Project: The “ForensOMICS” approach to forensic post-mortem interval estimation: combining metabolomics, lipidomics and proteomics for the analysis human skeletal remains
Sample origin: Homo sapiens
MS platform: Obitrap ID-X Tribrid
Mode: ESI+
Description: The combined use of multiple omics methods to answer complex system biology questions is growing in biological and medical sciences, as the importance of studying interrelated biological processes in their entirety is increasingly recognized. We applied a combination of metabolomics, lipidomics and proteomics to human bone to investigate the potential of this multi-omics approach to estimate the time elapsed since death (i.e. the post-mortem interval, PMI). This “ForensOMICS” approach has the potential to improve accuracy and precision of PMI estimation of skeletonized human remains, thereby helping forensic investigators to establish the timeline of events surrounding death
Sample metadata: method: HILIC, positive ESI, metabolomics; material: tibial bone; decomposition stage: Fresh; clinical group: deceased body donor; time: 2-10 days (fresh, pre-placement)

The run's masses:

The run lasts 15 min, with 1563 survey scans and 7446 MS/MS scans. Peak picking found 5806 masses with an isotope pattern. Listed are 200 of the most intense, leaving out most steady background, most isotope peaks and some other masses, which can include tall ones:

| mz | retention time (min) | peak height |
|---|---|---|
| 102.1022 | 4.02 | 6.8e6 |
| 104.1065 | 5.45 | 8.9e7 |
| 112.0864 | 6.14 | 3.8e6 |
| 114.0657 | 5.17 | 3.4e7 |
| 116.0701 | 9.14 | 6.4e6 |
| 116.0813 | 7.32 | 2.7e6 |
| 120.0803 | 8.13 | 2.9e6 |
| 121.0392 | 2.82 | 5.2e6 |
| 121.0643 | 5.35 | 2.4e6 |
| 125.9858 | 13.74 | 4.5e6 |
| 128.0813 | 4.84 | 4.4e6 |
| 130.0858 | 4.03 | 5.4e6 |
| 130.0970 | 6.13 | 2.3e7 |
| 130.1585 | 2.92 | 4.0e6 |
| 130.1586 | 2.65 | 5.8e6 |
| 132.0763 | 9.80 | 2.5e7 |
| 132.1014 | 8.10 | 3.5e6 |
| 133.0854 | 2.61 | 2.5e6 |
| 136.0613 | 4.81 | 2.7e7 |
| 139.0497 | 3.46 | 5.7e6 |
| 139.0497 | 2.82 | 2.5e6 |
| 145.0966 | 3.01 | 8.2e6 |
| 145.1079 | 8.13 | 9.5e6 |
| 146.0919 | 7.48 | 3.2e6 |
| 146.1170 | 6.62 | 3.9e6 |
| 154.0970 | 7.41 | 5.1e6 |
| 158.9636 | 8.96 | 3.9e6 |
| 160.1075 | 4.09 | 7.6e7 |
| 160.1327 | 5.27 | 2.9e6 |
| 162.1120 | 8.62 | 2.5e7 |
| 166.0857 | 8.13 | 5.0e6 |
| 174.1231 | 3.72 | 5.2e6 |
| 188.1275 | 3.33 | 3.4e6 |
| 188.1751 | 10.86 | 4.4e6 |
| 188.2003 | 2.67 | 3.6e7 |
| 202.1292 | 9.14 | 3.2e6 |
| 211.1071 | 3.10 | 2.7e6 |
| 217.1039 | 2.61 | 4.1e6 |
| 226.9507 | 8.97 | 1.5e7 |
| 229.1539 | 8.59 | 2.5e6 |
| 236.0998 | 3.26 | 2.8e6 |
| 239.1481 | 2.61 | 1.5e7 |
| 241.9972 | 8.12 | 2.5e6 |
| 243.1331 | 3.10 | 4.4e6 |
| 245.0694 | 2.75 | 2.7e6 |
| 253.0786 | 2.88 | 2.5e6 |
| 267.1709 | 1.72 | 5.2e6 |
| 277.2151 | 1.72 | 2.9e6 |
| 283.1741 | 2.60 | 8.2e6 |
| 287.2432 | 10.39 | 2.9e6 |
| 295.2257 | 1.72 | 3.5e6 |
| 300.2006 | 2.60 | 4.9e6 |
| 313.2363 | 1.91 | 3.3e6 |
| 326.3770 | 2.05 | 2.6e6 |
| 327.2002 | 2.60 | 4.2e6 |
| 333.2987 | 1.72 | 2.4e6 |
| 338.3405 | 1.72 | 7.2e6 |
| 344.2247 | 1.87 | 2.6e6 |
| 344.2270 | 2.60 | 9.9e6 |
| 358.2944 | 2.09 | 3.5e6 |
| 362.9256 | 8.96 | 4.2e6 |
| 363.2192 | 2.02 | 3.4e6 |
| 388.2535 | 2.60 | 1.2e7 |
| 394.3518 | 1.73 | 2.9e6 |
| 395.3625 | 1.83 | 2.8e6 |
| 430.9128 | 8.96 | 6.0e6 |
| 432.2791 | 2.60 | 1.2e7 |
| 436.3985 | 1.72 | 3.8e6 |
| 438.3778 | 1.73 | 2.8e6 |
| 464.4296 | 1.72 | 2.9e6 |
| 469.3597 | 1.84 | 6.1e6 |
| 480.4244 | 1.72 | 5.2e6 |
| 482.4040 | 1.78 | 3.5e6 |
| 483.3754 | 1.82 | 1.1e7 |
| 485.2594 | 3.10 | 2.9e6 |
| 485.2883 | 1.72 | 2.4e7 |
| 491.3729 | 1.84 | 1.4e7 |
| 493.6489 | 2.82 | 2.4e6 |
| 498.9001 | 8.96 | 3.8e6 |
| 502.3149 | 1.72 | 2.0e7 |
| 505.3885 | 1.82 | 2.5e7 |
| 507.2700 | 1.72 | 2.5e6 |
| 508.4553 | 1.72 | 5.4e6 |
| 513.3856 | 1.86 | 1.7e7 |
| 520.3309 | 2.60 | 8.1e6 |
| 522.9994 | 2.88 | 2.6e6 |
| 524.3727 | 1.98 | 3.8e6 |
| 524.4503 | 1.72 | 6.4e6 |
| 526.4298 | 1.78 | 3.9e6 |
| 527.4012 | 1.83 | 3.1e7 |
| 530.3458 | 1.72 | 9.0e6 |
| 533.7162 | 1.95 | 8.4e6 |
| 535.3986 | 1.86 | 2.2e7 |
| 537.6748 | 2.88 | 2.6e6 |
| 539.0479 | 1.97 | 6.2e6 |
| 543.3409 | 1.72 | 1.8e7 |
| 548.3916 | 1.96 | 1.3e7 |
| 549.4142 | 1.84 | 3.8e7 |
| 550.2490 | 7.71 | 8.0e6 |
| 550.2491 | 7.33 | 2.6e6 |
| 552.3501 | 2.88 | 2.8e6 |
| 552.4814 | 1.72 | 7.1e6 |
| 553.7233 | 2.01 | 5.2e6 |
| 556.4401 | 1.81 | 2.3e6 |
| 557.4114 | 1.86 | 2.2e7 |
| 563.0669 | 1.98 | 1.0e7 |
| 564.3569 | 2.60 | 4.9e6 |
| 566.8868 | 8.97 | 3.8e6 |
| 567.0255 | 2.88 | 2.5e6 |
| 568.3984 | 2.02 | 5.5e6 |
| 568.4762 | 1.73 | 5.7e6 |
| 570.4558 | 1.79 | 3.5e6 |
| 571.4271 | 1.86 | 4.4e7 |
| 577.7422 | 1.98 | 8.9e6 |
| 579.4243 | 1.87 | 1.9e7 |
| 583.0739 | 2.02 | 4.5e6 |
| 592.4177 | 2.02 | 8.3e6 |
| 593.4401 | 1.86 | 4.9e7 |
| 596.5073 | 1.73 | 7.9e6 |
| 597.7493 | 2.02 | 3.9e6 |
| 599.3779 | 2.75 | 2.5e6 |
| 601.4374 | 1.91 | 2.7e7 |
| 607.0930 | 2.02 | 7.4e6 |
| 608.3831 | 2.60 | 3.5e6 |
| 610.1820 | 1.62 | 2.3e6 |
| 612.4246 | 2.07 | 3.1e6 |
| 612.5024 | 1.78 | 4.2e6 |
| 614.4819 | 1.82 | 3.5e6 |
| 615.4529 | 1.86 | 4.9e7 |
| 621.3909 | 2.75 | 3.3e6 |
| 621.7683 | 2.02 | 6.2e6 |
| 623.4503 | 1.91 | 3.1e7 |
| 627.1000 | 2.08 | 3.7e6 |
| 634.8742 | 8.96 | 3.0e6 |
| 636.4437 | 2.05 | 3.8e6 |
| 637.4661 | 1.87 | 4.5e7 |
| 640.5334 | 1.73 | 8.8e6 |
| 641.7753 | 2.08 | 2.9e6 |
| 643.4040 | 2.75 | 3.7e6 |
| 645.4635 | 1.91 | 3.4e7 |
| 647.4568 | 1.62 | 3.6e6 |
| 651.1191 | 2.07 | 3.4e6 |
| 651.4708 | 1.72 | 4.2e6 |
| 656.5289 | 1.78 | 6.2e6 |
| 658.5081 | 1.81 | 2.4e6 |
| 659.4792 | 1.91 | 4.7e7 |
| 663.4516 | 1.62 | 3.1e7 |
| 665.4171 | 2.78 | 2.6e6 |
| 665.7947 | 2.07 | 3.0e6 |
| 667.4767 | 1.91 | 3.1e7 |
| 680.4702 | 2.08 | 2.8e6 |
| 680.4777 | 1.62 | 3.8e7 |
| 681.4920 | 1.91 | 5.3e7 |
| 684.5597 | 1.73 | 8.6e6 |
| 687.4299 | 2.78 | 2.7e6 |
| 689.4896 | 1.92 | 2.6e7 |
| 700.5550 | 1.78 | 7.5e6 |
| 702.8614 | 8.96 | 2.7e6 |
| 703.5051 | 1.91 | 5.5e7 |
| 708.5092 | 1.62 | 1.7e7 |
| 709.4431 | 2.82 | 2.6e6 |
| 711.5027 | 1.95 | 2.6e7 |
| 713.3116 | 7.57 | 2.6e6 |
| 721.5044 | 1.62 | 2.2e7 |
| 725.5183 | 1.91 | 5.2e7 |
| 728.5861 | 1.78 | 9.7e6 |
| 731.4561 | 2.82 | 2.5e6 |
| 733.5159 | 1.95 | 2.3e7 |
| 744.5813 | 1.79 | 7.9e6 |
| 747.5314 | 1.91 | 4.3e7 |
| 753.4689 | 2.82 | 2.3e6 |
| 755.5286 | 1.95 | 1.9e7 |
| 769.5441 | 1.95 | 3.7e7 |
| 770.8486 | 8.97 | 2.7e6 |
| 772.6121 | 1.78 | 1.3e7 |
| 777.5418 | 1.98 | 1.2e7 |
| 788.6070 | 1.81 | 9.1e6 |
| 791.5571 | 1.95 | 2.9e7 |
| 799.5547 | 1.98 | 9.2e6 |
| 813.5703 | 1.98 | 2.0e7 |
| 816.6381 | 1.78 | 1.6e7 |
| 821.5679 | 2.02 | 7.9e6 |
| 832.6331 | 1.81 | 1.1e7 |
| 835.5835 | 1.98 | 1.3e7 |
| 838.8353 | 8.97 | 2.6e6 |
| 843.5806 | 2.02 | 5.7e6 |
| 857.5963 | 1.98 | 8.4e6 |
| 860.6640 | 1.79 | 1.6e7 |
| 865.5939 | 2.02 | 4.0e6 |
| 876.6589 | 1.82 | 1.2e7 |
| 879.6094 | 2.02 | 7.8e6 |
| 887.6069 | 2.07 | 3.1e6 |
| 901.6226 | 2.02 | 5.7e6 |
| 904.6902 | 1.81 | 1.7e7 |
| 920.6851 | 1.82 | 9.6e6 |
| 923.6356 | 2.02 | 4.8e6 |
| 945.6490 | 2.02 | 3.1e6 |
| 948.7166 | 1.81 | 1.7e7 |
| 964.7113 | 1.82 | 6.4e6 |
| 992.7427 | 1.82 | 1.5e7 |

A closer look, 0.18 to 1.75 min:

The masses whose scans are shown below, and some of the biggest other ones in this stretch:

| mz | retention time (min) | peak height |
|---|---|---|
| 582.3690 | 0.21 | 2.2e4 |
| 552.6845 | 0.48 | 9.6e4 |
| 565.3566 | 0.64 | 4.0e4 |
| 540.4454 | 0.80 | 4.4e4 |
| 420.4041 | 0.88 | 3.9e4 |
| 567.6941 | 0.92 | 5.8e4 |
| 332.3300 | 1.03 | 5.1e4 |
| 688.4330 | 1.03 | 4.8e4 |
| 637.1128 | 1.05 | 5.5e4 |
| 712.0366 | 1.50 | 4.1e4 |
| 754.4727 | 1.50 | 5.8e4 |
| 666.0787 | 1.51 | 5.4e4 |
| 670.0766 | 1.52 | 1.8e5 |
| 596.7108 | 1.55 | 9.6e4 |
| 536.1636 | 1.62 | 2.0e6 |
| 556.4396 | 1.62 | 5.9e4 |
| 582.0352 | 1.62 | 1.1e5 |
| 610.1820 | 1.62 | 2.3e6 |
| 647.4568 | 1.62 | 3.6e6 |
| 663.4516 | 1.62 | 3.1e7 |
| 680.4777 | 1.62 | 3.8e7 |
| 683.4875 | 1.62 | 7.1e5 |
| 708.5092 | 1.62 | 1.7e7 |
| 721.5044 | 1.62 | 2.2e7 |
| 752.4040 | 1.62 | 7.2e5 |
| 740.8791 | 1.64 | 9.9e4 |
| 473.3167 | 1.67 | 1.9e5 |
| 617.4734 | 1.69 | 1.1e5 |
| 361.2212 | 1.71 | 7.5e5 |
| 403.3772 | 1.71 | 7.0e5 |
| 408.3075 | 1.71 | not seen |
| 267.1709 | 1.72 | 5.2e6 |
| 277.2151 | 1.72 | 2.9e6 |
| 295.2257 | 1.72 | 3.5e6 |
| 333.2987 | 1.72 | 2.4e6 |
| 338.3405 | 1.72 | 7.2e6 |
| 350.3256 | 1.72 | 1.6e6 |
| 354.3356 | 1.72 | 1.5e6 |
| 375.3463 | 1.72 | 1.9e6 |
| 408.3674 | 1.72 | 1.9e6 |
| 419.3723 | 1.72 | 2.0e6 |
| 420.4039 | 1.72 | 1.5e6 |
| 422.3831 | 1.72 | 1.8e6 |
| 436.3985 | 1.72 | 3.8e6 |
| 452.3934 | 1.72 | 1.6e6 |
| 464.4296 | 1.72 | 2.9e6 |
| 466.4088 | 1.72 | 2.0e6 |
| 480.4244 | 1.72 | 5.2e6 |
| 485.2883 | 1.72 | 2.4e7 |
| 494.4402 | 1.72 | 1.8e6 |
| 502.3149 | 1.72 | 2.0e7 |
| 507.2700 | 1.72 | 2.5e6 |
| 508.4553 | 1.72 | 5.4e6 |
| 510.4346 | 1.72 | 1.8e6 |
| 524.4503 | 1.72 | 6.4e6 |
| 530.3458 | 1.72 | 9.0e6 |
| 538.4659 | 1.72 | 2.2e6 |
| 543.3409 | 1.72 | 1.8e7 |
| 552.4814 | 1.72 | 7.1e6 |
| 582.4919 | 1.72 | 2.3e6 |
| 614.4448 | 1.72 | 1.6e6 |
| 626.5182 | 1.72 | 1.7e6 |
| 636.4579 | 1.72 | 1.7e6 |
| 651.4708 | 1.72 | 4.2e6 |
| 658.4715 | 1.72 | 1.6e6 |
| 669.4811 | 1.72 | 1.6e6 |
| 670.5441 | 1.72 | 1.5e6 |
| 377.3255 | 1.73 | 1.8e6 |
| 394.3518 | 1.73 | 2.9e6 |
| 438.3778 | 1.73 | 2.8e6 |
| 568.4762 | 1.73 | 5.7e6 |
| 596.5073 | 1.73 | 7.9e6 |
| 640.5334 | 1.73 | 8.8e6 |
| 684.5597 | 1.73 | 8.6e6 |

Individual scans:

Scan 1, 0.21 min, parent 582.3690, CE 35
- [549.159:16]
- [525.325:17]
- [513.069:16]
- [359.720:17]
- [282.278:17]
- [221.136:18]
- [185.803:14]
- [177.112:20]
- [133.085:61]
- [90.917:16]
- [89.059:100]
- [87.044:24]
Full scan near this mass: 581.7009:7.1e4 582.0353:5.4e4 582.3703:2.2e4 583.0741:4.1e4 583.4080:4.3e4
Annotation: Unknown. The spectrum may be mixed.

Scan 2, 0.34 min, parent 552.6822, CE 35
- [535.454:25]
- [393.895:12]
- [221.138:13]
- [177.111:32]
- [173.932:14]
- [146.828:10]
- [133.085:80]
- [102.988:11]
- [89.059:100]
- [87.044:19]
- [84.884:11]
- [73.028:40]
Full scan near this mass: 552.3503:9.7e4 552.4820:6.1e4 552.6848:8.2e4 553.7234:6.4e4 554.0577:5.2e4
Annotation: No annotation. The spectrum may be mixed.

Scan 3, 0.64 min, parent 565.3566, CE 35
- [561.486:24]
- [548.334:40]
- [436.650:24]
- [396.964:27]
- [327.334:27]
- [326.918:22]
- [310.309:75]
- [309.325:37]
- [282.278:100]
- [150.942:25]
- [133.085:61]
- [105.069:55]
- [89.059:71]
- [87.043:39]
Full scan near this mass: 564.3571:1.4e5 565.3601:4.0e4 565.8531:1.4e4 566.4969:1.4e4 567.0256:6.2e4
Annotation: Not annotated.

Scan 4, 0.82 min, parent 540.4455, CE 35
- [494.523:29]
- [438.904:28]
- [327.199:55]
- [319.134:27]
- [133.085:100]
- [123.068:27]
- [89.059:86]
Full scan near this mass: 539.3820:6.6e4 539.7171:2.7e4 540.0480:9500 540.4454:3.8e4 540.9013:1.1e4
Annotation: [M+NH4]+ of C28H58O8; a weak lead is CCCCCCCCCCCCCCOCCOCCOCCOCCOCCOCCOCCO or something close to it. (p = 0.51). Class: Organooxygen compounds.
Possible structures for C28H58O8 [M+NH4]+ (probability): CCCCCCCCCCCCCCOCCOCCOCCOCCOCCOCCOCCO: 34%; not listed: 66%
Assigned peaks: m/z 327.199 C14H31O8+

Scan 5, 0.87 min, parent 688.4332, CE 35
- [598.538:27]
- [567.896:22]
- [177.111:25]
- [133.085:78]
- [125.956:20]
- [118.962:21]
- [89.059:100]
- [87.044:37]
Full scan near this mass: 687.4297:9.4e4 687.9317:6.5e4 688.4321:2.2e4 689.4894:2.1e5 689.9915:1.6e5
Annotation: Unassigned. The spectrum may be mixed.

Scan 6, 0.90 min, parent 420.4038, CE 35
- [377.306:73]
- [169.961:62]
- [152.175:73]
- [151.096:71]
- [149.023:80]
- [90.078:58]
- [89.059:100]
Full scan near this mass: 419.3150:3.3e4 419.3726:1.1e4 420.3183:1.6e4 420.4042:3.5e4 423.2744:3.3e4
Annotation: [M+NH4]+ of C24H50O4; a weak lead is 2-[2-(2-octadecoxyethoxy)ethoxy]ethanol, CCCCCCCCCCCCCCCCCCOCCOCCOCCO or something close to it. Some main peaks are unassigned, so the spectrum may be mixed.

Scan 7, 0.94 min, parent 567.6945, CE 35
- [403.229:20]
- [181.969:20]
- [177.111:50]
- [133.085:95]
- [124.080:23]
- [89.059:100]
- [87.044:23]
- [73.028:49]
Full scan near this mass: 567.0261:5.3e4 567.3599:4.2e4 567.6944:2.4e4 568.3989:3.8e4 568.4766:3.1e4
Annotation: No annotation. The spectrum may be mixed.

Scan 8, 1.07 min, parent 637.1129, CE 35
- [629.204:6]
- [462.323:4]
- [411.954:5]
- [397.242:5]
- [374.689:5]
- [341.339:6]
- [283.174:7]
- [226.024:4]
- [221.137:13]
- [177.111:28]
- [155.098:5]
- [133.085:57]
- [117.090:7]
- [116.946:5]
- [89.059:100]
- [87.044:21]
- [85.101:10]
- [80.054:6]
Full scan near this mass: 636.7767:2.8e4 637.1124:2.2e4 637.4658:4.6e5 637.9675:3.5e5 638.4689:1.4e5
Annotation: Unassigned. The spectrum may be mixed.

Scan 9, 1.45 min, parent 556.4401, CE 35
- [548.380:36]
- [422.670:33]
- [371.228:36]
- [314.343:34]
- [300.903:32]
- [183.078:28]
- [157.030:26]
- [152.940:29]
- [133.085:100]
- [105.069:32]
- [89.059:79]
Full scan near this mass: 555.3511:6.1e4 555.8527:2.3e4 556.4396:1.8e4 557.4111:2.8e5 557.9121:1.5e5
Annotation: [M+NH4]+ of C28H58O9; a weak lead is Octaethylene glycol monododecyl ether, CCCCCCCCCCCCOCCOCCOCCOCCOCCOCCOCCOCCO or something close to it. The spectrum may be mixed.

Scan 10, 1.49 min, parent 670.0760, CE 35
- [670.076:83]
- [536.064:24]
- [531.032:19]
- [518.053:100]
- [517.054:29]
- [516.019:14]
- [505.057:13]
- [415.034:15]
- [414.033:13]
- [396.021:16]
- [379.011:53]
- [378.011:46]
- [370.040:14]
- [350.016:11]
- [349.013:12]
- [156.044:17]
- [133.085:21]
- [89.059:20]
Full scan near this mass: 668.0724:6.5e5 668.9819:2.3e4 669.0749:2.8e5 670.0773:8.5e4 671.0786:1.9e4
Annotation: Unknown.

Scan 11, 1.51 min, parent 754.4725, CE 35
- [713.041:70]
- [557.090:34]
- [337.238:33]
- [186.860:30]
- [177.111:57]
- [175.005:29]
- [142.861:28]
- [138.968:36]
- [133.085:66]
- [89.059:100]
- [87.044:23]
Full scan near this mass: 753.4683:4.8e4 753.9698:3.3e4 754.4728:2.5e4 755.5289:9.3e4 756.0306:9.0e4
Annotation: Unassigned. The spectrum may be mixed.

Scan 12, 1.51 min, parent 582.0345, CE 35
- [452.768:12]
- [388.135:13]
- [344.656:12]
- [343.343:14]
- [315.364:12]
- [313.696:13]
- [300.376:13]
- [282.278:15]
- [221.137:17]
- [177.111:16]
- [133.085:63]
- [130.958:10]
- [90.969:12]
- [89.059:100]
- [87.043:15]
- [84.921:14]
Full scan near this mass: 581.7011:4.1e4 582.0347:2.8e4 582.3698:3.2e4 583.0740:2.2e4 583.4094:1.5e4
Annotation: Not annotated. The spectrum may be mixed.

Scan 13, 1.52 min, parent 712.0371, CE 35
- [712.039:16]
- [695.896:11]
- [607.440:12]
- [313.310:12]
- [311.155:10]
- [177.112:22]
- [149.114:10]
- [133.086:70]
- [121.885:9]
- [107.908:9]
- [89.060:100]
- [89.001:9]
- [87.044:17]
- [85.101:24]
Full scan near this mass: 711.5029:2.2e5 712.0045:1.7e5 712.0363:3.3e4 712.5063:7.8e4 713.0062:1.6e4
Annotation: Unassigned. The spectrum may be mixed.

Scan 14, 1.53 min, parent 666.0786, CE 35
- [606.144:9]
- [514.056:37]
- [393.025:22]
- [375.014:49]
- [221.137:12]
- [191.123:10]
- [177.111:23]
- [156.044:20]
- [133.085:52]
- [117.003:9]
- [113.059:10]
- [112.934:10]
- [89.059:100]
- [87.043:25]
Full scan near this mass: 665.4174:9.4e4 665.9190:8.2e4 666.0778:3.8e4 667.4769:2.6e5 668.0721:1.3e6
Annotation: No confident match or formula. The spectrum may be mixed.

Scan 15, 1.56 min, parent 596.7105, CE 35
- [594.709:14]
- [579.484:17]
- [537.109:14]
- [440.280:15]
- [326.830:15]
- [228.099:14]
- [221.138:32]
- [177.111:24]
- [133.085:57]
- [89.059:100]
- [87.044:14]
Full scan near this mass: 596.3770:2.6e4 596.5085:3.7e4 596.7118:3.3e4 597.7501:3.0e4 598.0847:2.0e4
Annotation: No confident match or formula. The spectrum may be mixed.

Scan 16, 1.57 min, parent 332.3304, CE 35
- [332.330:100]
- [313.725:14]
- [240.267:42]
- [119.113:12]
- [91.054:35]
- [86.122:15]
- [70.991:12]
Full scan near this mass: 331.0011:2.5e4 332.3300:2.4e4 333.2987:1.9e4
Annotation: [M]+ of C23H42N; a weak lead is Benzyl-dimethyl-tetradecylammonium, CCCCCCCCCCCCCC[N+](C)(C)Cc1ccccc1 or something close to it. (p = 0.61).
Assigned peaks: m/z 91.054 C7H7+; m/z 240.267 C16H34N+ (loss of C7H8); m/z 332.330 C23H42N+ (precursor)

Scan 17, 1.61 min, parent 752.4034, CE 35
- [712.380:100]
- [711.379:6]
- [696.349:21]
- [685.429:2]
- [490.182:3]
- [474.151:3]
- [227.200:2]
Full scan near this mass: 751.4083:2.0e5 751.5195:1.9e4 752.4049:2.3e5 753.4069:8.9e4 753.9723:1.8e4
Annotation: Ion formula probably C32H54N11O10+. This ion alone may not settle the call.

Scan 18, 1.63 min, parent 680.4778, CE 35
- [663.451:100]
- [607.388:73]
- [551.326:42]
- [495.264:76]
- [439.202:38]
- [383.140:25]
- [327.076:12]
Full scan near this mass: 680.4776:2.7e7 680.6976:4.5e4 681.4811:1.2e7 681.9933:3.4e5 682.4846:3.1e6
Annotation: The ion is C42H67NO4P+. (p = 0.91). Class: Organic phosphoric acids and derivatives.
Assigned peaks: m/z 327.076 C18H16O4P+; m/z 383.140 C22H24O4P+; m/z 439.202 C26H32O4P+; m/z 495.264 C30H40O4P+ (loss of C12H27N); m/z 551.326 C34H48O4P+ (loss of C8H19N); m/z 607.388 C38H56O4P+ (loss of C4H11N); m/z 663.451 C42H64O4P+ (loss of NH3)

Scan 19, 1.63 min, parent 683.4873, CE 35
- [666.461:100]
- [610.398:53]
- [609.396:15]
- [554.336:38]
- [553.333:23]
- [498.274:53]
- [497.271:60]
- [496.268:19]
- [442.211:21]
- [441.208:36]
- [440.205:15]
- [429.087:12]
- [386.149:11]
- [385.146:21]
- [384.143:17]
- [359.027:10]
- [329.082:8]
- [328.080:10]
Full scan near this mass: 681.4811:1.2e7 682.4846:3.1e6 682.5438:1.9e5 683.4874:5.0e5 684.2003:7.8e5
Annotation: Losses from the precursor: NH3 to 666.461.

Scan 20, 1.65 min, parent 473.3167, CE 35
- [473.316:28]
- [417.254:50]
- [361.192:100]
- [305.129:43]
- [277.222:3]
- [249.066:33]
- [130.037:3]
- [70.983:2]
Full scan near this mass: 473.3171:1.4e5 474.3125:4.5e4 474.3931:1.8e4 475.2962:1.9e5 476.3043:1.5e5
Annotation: Ion C29H46O3P+, likely [M+H]+ of C29H45O3P; structure open. (p = 0.92). Class: Benzene and substituted derivatives.
Possible structures for C29H45O3P [M+H]+ (probability): CC(C)(C)c1ccc(OP(C)(=O)Oc2ccc(C(C)(C)C)cc2C(C)(C)C)c(C(C)(C)C)c1: 25%; bis(2,4-ditert-butylphenyl) methyl phosphite, COP(Oc1ccc(C(C)(C)C)cc1C(C)(C)C)Oc1ccc(C(C)(C)C)cc1C(C)(C)C: 14%; Cc1cc(C(C)(C)C)c(OP(O)Oc2ccc(C(C)(C)C)cc2C(C)(C)C)c(C(C)(C)C)c1: 11%; not listed: 50%
Assigned peaks: m/z 249.066 C13H14O3P+; m/z 305.129 C17H22O3P+ (loss of C12H24); m/z 361.192 C21H30O3P+ (loss of C8H16); m/z 417.254 C25H38O3P+ (loss of C4H8); m/z 473.316 C29H46O3P+ (precursor)

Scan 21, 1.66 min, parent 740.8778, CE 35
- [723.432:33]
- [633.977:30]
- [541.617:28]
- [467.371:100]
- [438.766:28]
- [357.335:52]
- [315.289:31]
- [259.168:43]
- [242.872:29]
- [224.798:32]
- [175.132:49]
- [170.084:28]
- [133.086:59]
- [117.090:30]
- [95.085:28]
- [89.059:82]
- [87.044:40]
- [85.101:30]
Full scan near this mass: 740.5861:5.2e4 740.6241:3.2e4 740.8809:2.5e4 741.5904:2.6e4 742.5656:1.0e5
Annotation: Not annotated. The spectrum may be mixed.

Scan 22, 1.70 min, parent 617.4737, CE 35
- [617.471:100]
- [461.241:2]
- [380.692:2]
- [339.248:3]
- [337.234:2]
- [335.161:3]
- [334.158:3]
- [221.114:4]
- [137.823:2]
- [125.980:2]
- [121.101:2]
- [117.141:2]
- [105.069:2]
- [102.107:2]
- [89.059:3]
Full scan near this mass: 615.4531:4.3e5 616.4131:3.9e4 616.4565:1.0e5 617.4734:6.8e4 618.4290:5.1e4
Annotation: Ion formula probably C36H66NaO6+. A better scan would help confirm this.

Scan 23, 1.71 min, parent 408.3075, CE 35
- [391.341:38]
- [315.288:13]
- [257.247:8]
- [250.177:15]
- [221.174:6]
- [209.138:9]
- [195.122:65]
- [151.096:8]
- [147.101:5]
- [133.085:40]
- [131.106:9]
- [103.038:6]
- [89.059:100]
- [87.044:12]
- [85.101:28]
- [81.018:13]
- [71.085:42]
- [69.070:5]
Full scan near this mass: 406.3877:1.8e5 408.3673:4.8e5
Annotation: Level 4: C22H43NO4 | [M+Na]+.
Assigned peaks: m/z 69.070 C5H9+; m/z 71.085 C5H11+; m/z 85.101 C6H13+; m/z 87.044 C4H7O2+; m/z 103.038 C4H7O3+; m/z 131.106 C7H15O2+; m/z 147.101 C7H15O3+; m/z 151.096 C6H15O4+; m/z 221.174 C11H25O4+ (loss of C11H18NNa); m/z 250.177 C13H25NNaO2+ (loss of C9H18O2); m/z 257.247 C16H33O2+ (loss of C6H10NNaO2); m/z 315.288 C19H39O3+ (loss of C3H4NNaO)

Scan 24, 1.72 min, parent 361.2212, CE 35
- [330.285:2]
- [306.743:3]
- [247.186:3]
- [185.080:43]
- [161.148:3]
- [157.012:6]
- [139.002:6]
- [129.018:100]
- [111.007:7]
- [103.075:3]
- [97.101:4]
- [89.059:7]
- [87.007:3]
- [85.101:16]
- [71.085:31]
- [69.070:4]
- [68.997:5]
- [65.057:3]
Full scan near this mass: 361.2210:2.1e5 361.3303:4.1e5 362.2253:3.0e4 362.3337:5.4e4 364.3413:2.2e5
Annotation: Tentatively Tributyl citrate, CCCCOC(=O)CC(O)(CC(=O)OCCCC)C(=O)OCCCC (C18H32O7, [M+H]+). (p = 0.56) Class: Carboxylic acids and derivatives. The spectrum may be mixed.
Possible structures for C18H32O7 [M+H]+ (probability): Tributyl citrate, CCCCOC(=O)CC(O)(CC(=O)OCCCC)C(=O)OCCCC: 56%; CCCCCCCCOC(=O)CC(O)(CC(=O)OCCCC)C(=O)O: 17%; 2-(2-dodecoxy-2-oxoethyl)-2-hydroxybutanedioic acid, CCCCCCCCCCCCOC(=O)CC(O)(CC(=O)O)C(=O)O: 7%; tris(2-methylpropyl) 2-hydroxypropane-1,2,3-tricarboxylate, CC(C)COC(=O)CC(O)(CC(=O)OCC(C)C)C(=O)OCC(C)C: 6%; not listed: 14%
Assigned peaks: m/z 68.997 C3HO2+; m/z 71.085 C5H11+; m/z 85.101 C6H13+; m/z 89.059 C4H9O2+; m/z 111.007 C5H3O3+; m/z 129.018 C5H5O4+; m/z 157.012 C6H5O5+; m/z 185.080 C9H13O4+ (loss of C9H20O3)

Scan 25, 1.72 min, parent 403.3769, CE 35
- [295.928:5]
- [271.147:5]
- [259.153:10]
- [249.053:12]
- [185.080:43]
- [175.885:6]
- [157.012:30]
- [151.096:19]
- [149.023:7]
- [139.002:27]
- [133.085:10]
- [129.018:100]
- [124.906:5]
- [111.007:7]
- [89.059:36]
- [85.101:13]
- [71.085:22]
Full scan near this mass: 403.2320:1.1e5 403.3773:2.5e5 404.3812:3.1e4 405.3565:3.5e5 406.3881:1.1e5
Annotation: Ion C24H51O4+, likely [M+H]+ of C24H50O4; structure open.

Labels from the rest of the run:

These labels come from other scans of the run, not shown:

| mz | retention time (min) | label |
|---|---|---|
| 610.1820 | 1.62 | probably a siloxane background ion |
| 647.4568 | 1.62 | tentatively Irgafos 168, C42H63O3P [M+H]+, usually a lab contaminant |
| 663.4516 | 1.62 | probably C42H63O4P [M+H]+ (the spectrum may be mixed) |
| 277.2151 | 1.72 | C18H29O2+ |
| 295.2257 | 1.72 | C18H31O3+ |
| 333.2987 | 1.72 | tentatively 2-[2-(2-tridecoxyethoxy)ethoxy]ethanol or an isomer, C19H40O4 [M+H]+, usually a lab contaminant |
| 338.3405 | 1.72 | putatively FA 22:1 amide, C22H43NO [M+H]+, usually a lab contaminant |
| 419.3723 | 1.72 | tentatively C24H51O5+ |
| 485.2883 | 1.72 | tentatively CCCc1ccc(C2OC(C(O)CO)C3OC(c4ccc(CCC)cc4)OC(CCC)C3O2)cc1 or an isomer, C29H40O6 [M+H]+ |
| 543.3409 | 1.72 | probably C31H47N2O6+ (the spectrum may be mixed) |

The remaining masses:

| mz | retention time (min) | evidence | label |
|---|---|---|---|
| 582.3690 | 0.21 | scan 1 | no label |
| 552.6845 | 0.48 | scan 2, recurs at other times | no label (perhaps background, or a peak's tail) |
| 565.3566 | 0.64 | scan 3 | no label |
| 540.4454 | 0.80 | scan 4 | tentatively CCCCCCCCCCCCCCOCCOCCOCCOCCOCCOCCOCCO or an isomer, C28H58O8 [M+NH4]+, usually a lab contaminant |
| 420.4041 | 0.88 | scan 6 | tentatively 2-[2-(2-octadecoxyethoxy)ethoxy]ethanol or an isomer, C24H50O4 [M+NH4]+ (the spectrum may be mixed), usually a lab contaminant |
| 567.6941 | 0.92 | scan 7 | no label |
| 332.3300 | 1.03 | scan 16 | tentatively Benzyl-dimethyl-tetradecylammonium or an isomer, C23H42N [M]+, usually a lab contaminant |
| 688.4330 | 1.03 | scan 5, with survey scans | probably an isotope peak of 687.9318 |
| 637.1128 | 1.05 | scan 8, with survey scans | probably an isotope peak of 636.7781 |
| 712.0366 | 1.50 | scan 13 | no label |
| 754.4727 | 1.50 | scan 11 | no label |
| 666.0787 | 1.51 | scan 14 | no label |
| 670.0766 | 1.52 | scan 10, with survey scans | probably an isotope peak of 668.0722 |
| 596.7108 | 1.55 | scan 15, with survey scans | probably an isotope peak of 596.3759 |
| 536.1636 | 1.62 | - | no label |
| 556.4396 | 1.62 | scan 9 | tentatively Octaethylene glycol monododecyl ether or an isomer, C28H58O9 [M+NH4]+ (the spectrum may be mixed), usually a lab contaminant |
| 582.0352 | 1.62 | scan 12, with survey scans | probably an isotope peak of 581.7001 |
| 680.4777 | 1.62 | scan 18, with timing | probably [M+NH4]+ of the molecule that gives 663.4516 (C42H63O4P) |
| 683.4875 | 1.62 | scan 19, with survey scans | probably an isotope peak of 680.4777 |
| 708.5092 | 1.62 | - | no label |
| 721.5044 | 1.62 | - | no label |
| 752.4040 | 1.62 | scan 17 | tentatively C32H54N11O10+ |
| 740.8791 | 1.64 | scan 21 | no label |
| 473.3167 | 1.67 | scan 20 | probably C29H45O3P [M+H]+ |
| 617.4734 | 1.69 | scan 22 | tentatively C36H66NaO6+ |
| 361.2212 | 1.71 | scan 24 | tentatively Tributyl citrate, C18H32O7 [M+H]+ (the spectrum may be mixed), usually a lab contaminant |
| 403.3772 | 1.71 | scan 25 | probably C24H50O4 [M+H]+ |
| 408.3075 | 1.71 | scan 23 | probably C22H43NO4 [M+Na]+ (not in the survey scan, so doubtful) |
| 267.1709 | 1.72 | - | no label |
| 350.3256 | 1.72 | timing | probably [M+NH4]+ of the molecule that gives 333.2987 (tentatively 2-[2-(2-tridecoxyethoxy)ethoxy]ethanol or an isomer), usually a lab contaminant |
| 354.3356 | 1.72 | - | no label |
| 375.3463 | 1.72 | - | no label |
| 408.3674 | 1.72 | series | probably an ethoxylated polymer, one of a series 44.026 Da apart in neutral mass |
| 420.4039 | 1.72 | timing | probably [M+NH4]+ of the molecule that gives 403.3772 (C24H50O4) |
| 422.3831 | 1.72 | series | probably an ethoxylated polymer, one of a series 44.026 Da apart in neutral mass |
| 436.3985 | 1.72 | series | probably an ethoxylated polymer, one of a series 44.026 Da apart in neutral mass |
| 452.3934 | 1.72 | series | probably an ethoxylated polymer, one of a series 44.026 Da apart in neutral mass |
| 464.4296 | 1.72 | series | probably an ethoxylated polymer, one of a series 44.026 Da apart in neutral mass |
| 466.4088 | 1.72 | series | probably an ethoxylated polymer, one of a series 44.026 Da apart in neutral mass |
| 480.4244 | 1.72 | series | probably an ethoxylated polymer, one of a series 44.026 Da apart in neutral mass |
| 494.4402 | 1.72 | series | probably an ethoxylated polymer, one of a series 44.026 Da apart in neutral mass |
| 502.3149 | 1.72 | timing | probably [M+NH4]+ of the molecule that gives 485.2883 (C29H40O6) |
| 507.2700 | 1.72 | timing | probably [M+Na]+ of the molecule that gives 485.2883 (C29H40O6) |
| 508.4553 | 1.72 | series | probably an ethoxylated polymer, one of a series 44.026 Da apart in neutral mass |
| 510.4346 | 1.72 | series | probably an ethoxylated polymer, one of a series 44.026 Da apart in neutral mass |
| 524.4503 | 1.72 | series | probably an ethoxylated polymer, one of a series 44.026 Da apart in neutral mass |
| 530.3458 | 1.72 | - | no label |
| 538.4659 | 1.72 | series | probably an ethoxylated polymer, one of a series 44.026 Da apart in neutral mass |
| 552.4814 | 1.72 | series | probably an ethoxylated polymer, one of a series 44.026 Da apart in neutral mass |
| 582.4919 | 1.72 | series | probably an ethoxylated polymer, one of a series 44.026 Da apart in neutral mass |
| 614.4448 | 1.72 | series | probably an ethoxylated polymer, one of a series 44.026 Da apart in neutral mass |
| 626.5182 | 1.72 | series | probably an ethoxylated polymer, one of a series 44.026 Da apart in neutral mass |
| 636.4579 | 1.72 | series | probably an ethoxylated polymer, one of a series 44.026 Da apart in neutral mass |
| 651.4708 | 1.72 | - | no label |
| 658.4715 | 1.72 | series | probably an ethoxylated polymer, one of a series 44.026 Da apart in neutral mass |
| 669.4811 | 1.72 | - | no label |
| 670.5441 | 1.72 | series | probably an ethoxylated polymer, one of a series 44.026 Da apart in neutral mass |
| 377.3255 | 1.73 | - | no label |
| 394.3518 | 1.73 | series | probably an ethoxylated polymer, one of a series 44.026 Da apart in neutral mass |
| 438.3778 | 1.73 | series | probably an ethoxylated polymer, one of a series 44.026 Da apart in neutral mass |
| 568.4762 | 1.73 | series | probably an ethoxylated polymer, one of a series 44.026 Da apart in neutral mass |
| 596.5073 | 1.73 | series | probably an ethoxylated polymer, one of a series 44.026 Da apart in neutral mass |
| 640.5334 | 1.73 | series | probably an ethoxylated polymer, one of a series 44.026 Da apart in neutral mass |
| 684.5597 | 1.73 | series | probably an ethoxylated polymer, one of a series 44.026 Da apart in neutral mass |

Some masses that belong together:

- At 1.62 min, 2 masses probably come from one molecule, C42H63O4P: 663.4516 [M+H]+ and 680.4777 [M+NH4]+.
- At 1.71 min, 2 masses probably come from one molecule, C24H50O4: 403.3772 [M+H]+ and 420.4039 [M+NH4]+.
- At 1.72 min, 3 masses probably come from one molecule, tentatively CCCc1ccc(C2OC(C(O)CO)C3OC(c4ccc(CCC)cc4)OC(CCC)C3O2)cc1 or an isomer (C29H40O6): 485.2883 [M+H]+, 507.2700 [M+Na]+ and 502.3149 [M+NH4]+.
- At 1.72 min, 2 masses probably come from one molecule, tentatively 2-[2-(2-tridecoxyethoxy)ethoxy]ethanol or an isomer (C19H40O4), usually a lab contaminant: 333.2987 [M+H]+ and 350.3256 [M+NH4]+.